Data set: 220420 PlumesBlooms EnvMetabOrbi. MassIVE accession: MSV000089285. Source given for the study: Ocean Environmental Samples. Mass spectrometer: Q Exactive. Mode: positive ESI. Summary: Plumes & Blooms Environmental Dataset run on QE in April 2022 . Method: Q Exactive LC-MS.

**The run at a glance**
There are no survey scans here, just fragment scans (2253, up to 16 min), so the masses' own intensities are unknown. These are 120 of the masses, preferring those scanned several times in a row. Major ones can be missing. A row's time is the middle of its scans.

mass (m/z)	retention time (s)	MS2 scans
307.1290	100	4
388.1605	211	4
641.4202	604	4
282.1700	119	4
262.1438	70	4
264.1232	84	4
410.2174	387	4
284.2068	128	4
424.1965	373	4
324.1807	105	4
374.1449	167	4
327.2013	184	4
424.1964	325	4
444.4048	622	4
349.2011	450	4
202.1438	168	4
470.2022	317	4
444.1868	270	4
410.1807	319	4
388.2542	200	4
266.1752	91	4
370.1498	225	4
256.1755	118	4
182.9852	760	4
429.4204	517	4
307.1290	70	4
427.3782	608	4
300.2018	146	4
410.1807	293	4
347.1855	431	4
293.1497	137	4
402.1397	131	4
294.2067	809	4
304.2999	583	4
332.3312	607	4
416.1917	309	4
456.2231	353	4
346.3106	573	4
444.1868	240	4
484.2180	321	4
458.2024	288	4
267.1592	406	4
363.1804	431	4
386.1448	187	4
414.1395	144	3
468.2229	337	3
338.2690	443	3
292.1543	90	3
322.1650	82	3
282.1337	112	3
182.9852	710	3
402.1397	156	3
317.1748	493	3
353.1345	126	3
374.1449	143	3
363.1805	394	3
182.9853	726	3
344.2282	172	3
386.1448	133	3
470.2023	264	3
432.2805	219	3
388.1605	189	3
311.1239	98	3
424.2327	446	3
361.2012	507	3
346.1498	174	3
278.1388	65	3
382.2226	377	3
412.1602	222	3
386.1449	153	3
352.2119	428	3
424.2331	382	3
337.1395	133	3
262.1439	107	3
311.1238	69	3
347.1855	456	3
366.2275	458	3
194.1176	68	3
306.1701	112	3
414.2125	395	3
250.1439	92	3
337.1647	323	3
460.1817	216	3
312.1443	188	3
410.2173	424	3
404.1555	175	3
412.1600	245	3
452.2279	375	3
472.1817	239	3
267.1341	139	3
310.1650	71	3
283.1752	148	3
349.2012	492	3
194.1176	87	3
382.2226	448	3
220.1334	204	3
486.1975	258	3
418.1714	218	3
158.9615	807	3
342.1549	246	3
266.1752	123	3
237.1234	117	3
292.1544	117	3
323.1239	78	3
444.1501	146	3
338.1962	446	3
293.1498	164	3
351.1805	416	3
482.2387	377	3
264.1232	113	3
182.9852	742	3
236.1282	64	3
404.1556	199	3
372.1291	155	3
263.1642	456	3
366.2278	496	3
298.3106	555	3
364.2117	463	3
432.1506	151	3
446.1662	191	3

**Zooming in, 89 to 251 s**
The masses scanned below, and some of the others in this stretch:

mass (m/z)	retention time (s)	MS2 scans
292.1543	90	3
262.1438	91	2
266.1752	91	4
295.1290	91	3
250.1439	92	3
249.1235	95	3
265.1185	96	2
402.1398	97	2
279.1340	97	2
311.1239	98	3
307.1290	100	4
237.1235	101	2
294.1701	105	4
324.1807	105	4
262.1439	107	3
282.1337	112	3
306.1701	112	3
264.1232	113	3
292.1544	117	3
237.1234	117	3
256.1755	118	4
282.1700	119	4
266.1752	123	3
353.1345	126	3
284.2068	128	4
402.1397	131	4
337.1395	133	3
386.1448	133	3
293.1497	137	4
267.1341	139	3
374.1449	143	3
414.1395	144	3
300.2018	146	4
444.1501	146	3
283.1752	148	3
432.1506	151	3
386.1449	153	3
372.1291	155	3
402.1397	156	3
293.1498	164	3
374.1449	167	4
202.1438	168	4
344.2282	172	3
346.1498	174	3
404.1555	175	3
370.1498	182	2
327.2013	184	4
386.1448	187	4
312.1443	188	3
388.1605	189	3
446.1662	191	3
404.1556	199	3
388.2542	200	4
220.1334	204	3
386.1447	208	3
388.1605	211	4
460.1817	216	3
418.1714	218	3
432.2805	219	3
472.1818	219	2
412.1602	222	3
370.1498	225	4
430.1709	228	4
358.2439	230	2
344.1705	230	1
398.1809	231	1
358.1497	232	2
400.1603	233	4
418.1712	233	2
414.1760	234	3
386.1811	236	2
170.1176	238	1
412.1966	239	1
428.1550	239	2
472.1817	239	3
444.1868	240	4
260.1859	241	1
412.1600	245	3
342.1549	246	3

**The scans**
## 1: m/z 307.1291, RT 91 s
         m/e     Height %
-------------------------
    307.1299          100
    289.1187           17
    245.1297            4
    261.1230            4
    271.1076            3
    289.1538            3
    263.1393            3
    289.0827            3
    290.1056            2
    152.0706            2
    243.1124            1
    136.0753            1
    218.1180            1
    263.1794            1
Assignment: The ion is C15H19N2O5+. Confidence 0.99.

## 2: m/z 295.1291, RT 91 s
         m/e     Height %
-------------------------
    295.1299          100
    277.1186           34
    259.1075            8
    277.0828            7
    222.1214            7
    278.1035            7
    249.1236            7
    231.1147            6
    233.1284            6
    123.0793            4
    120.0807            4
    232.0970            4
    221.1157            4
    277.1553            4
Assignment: The ion is C14H19N2O5+. Confidence 1.00.

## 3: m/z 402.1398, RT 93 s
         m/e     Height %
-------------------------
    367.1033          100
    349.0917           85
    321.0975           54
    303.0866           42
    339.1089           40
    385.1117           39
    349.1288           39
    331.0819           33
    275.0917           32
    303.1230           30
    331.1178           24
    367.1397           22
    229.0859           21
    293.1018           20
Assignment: C17H24NO10+; most likely C17H20O10 as [M+NH4]+. No structure assigned. Confidence 0.98.

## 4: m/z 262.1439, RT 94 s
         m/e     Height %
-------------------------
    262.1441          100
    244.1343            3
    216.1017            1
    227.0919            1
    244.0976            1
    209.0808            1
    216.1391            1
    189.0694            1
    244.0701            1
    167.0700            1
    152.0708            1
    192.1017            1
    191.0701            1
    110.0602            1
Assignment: The ion is C15H20NO3+. Confidence 0.99.

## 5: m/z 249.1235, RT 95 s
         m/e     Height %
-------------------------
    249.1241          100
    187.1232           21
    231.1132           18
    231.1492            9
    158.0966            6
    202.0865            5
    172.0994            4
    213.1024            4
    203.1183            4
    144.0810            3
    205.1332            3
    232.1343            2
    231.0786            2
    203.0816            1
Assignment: The ion is C13H17N2O3+. Confidence 0.99.

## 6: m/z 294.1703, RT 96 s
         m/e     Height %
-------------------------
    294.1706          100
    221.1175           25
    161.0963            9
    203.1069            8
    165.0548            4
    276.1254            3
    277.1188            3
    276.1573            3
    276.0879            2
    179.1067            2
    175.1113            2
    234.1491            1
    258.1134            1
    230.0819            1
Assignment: Fragment formulas: 221.1175 C13H17O3+, 161.0963 C11H13O+. The ion is C16H24NO4+. Confidence 0.98.

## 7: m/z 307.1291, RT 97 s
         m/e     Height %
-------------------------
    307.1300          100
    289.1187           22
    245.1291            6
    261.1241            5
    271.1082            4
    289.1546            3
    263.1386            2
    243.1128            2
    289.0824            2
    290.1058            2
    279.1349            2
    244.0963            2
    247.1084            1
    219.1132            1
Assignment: The ion is C15H19N2O5+. Confidence 1.00.

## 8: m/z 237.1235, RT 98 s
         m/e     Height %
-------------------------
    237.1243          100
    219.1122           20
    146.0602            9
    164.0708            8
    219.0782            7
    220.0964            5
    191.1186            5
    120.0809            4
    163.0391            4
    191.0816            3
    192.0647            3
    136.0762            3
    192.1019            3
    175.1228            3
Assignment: Peaks explained: 219.1122 C12H15N2O2+, 164.0708 C9H10NO2+, 146.0602 C9H8NO+. The ion is C12H17N2O3+. Confidence 0.99.

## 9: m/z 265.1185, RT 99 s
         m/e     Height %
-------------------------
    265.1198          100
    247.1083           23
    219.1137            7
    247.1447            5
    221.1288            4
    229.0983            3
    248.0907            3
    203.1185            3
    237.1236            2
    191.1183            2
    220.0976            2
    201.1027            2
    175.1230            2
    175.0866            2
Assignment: The ion is C13H17N2O4+. Confidence 1.00.

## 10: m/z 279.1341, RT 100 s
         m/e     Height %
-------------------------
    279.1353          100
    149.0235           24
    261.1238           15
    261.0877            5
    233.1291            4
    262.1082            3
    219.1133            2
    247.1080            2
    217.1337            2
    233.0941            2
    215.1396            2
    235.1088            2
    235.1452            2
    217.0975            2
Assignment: The ion is C14H19N2O4+. Confidence 0.95.

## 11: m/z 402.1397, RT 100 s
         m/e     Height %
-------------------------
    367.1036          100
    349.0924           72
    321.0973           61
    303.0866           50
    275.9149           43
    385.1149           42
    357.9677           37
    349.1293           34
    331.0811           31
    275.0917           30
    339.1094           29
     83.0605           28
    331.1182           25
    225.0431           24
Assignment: C17H24NO10+; most likely C17H20O10 as [M+NH4]+. No structure assigned. Confidence 0.97.

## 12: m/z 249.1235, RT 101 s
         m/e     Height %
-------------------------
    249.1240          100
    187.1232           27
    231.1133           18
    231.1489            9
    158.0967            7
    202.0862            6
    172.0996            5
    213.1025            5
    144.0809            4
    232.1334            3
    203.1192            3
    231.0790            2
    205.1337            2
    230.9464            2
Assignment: Peaks explained: 231.1133 C13H15N2O2+, 213.1025 C13H13N2O+, 202.0862 C12H12NO2+, 187.1232 C12H15N2+, 158.0967 C11H12N+, 144.0809 C10H10N+. The ion is C13H17N2O3+. Confidence 0.99.

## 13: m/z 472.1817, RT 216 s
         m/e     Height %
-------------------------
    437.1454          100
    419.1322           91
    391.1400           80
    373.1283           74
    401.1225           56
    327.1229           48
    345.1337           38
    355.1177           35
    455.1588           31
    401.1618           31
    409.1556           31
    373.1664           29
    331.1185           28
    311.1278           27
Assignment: C21H30NO11+; most likely C21H26O11 as [M+NH4]+. No structure assigned. Confidence 0.98.

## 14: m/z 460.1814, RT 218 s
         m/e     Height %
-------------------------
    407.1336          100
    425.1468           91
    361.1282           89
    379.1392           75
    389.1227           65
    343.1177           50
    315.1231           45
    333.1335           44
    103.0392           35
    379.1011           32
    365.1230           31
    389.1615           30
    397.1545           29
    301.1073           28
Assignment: C20H30NO11+; most likely C20H26O11 as [M+NH4]+. No structure assigned. Confidence 0.97.

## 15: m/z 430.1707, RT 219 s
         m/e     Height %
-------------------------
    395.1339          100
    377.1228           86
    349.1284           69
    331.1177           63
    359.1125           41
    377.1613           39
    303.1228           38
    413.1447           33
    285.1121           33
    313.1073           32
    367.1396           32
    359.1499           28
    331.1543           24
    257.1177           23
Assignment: C19H28NO10+; most likely C19H24O10 as [M+NH4]+. No structure assigned. Confidence 0.98.

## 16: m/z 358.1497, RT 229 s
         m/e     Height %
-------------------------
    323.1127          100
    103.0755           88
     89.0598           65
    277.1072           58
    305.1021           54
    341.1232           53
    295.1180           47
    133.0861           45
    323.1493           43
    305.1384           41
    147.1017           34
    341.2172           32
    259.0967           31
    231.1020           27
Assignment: Assigned ions: 323.1127 C16H19O7+, 103.0755 C5H11O2+. C16H24NO8+; most likely C16H20O8 as [M+NH4]+. No structure assigned. Confidence 0.99.

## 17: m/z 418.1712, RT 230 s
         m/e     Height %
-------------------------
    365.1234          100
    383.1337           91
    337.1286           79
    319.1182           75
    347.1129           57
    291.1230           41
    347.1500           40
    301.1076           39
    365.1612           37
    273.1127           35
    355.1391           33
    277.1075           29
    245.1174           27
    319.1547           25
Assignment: C18H28NO10+; most likely C18H24O10 as [M+NH4]+. No structure assigned. Confidence 0.93.

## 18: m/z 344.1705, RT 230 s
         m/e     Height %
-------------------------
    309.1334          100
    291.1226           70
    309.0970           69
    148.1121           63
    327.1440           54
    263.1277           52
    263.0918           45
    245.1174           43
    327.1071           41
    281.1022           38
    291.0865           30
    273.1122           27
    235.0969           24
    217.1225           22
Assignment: Assigned ions: 327.1440 C16H23O7+, 309.1334 C16H21O6+, 291.1226 C16H19O5+, 263.1277 C15H19O4+. The ion is C16H26NO7+. Confidence 1.00.

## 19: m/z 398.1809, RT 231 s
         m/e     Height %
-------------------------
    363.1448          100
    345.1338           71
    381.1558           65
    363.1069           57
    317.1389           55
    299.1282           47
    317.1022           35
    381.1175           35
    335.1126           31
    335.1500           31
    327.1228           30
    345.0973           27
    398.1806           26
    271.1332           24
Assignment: C19H28NO8+; most likely C19H24O8 as [M+NH4]+. No structure assigned. Confidence 0.99.

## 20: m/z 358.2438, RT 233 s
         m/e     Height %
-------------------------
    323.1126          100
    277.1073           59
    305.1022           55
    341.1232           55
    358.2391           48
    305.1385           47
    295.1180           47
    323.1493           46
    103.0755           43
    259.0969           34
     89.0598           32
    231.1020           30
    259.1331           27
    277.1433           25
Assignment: The ion is C15H36NO8+. Much of the strong signal is not assigned to this ion.

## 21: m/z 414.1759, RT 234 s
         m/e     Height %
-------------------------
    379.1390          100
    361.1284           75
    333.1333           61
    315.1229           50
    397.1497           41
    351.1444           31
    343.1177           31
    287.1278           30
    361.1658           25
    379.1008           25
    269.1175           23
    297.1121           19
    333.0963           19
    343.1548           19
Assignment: C19H28NO9+; most likely C19H24O9 as [M+NH4]+. No structure assigned. Confidence 0.99.

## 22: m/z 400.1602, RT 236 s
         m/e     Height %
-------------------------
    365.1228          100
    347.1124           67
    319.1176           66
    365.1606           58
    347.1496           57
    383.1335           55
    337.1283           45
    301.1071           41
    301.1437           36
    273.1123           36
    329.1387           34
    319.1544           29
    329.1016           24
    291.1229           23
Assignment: Assigned ions: 365.1228 C18H21O8+, 347.1124 C18H19O7+, 319.1176 C17H19O6+. C18H26NO9+; most likely C18H22O9 as [M+NH4]+. No structure assigned. Confidence 0.99.

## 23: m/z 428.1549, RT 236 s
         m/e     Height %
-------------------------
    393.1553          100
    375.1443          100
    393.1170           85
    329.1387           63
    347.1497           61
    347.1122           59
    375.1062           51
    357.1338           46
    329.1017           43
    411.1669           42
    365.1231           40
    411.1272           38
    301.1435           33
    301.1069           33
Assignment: Mass differences fit H2O + NH3 to 393.1170. C19H26NO10+; most likely C19H22O10 as [M+NH4]+. No structure assigned. Confidence 0.92.

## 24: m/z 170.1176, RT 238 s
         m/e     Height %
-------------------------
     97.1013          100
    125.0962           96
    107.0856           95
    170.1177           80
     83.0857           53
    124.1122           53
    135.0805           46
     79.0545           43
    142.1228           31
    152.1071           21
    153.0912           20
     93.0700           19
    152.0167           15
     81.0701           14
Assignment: Fragments: 125.0962 C8H13O+, 97.1013 C7H13+. The ion is C9H16NO2+. Confidence 1.00.
Candidates for C9H17NO3 [M+H-H2O]+, with the chance of each: 9-amino-9-oxononanoic acid, NC(=O)CCCCCCCC(=O)O, p=0.10 | something else, p=0.90

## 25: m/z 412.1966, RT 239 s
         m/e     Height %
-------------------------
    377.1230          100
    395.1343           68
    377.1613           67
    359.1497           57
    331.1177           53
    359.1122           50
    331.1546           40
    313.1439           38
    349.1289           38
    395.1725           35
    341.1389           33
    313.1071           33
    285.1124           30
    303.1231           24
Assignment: C20H30NO8+; most likely C20H26O8 as [M+NH4]+. No structure assigned. Confidence 0.95.

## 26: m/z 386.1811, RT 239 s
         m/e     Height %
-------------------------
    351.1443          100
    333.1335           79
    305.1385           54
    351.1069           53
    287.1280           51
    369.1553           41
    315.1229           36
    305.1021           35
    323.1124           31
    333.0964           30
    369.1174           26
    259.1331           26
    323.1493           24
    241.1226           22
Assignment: Assigned product ions: 351.1443 C18H23O7+, 333.1335 C18H21O6+, 305.1385 C17H21O5+. C18H28NO8+; most likely C18H24O8 as [M+NH4]+. No structure assigned. Confidence 0.97.

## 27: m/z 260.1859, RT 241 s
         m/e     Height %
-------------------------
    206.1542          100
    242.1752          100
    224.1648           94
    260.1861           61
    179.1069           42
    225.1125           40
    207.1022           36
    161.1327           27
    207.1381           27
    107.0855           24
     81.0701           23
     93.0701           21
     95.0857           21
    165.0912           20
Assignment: The ion is C13H26NO4+. Confidence 0.99.

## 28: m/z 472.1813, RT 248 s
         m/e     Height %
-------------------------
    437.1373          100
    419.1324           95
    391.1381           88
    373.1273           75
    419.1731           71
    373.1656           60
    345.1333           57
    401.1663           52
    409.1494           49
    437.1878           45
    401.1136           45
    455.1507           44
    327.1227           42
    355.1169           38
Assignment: C21H30NO11+; most likely C21H26O11 as [M+NH4]+. No structure assigned. Confidence 0.95.

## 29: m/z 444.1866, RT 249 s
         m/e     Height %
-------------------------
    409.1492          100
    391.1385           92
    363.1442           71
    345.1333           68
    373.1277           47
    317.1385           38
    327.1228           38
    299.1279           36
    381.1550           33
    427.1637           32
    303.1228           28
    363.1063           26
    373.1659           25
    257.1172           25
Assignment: Mass differences fit H2O + NH3 to 409.1492. Formula candidates: C20H30NO10+ 0.89. The first would be C20H26O10 as [M+NH4]+. Assuming C20H30NO10+: fragment formulas: 409.1492 C20H25O9+, 391.1385 C20H23O8+.

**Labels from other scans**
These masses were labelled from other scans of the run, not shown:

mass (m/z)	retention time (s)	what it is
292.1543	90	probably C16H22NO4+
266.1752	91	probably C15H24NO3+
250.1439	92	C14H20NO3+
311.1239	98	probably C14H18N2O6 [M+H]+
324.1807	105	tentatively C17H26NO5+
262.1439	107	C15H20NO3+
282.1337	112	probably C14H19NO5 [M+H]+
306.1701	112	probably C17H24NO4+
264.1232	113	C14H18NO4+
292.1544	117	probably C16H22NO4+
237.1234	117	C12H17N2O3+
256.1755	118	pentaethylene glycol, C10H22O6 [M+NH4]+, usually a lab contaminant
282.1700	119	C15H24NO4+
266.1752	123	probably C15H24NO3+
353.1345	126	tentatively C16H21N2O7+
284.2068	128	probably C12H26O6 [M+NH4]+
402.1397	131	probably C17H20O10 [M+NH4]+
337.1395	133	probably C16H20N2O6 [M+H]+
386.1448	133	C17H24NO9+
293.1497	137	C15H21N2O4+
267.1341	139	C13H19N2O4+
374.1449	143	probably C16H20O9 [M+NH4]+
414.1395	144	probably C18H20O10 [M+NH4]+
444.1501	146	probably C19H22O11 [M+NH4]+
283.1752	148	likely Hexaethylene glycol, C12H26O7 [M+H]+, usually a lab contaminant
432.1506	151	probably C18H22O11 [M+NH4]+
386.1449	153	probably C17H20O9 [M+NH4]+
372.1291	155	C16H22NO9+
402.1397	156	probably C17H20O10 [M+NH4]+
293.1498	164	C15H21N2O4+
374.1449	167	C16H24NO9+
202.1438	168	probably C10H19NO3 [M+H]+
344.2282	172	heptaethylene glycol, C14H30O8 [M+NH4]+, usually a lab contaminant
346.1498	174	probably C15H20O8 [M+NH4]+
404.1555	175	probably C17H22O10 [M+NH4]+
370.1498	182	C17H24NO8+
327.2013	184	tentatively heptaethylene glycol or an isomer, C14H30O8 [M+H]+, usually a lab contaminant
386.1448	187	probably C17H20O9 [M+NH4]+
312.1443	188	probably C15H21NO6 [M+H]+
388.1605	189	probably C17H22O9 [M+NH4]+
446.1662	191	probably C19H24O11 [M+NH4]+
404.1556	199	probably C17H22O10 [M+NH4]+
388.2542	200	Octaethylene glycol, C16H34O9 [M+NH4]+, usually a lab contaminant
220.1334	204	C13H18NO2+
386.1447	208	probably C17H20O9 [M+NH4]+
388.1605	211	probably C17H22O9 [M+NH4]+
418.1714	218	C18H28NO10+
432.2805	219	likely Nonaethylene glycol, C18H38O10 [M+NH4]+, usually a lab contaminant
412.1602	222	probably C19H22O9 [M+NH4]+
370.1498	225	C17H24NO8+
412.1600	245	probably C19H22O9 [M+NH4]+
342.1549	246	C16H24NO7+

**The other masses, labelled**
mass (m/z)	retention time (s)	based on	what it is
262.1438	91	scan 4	C15H20NO3+
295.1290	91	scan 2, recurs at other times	C14H19N2O5+ (perhaps background, or a peak's tail)
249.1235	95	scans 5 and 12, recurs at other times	C13H17N2O3+ (perhaps background, or a peak's tail)
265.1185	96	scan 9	C13H17N2O4+
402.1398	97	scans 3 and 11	probably C17H20O10 [M+NH4]+
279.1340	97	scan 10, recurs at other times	C14H19N2O4+ (perhaps background, or a peak's tail)
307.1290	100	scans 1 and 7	C15H19N2O5+
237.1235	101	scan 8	C12H17N2O3+
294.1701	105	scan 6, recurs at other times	C16H24NO4+ (perhaps background, or a peak's tail)
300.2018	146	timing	probably [M+NH4]+ of the molecule that gives 283.1752 (likely Hexaethylene glycol), usually a lab contaminant
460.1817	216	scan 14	probably C20H26O11 [M+NH4]+
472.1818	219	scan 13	probably C21H26O11 [M+NH4]+
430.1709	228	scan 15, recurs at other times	probably C19H24O10 [M+NH4]+ (perhaps background, or a peak's tail)
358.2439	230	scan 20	probably C15H36NO8+ (the spectrum may be mixed)
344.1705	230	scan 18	C16H26NO7+
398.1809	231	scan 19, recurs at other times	probably C19H24O8 [M+NH4]+ (perhaps background, or a peak's tail)
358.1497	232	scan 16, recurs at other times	probably C16H20O8 [M+NH4]+ (perhaps background, or a peak's tail)
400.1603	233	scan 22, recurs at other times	probably C18H22O9 [M+NH4]+ (perhaps background, or a peak's tail)
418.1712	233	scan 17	probably C18H24O10 [M+NH4]+
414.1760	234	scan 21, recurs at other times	probably C19H24O9 [M+NH4]+ (perhaps background, or a peak's tail)
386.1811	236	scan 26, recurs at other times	probably C18H24O8 [M+NH4]+ (perhaps background, or a peak's tail)
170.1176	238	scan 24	C9H16NO2+
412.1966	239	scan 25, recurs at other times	probably C20H26O8 [M+NH4]+ (perhaps background, or a peak's tail)
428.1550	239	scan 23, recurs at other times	probably C19H22O10 [M+NH4]+ (perhaps background, or a peak's tail)
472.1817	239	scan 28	probably C21H26O11 [M+NH4]+
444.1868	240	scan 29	unlabelled
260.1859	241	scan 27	C13H26NO4+

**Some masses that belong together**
- At 148 s, 2 masses probably come from one molecule, likely Hexaethylene glycol (C12H26O7), usually a lab contaminant: 283.1752 [M+H]+ and 300.2018 [M+NH4]+.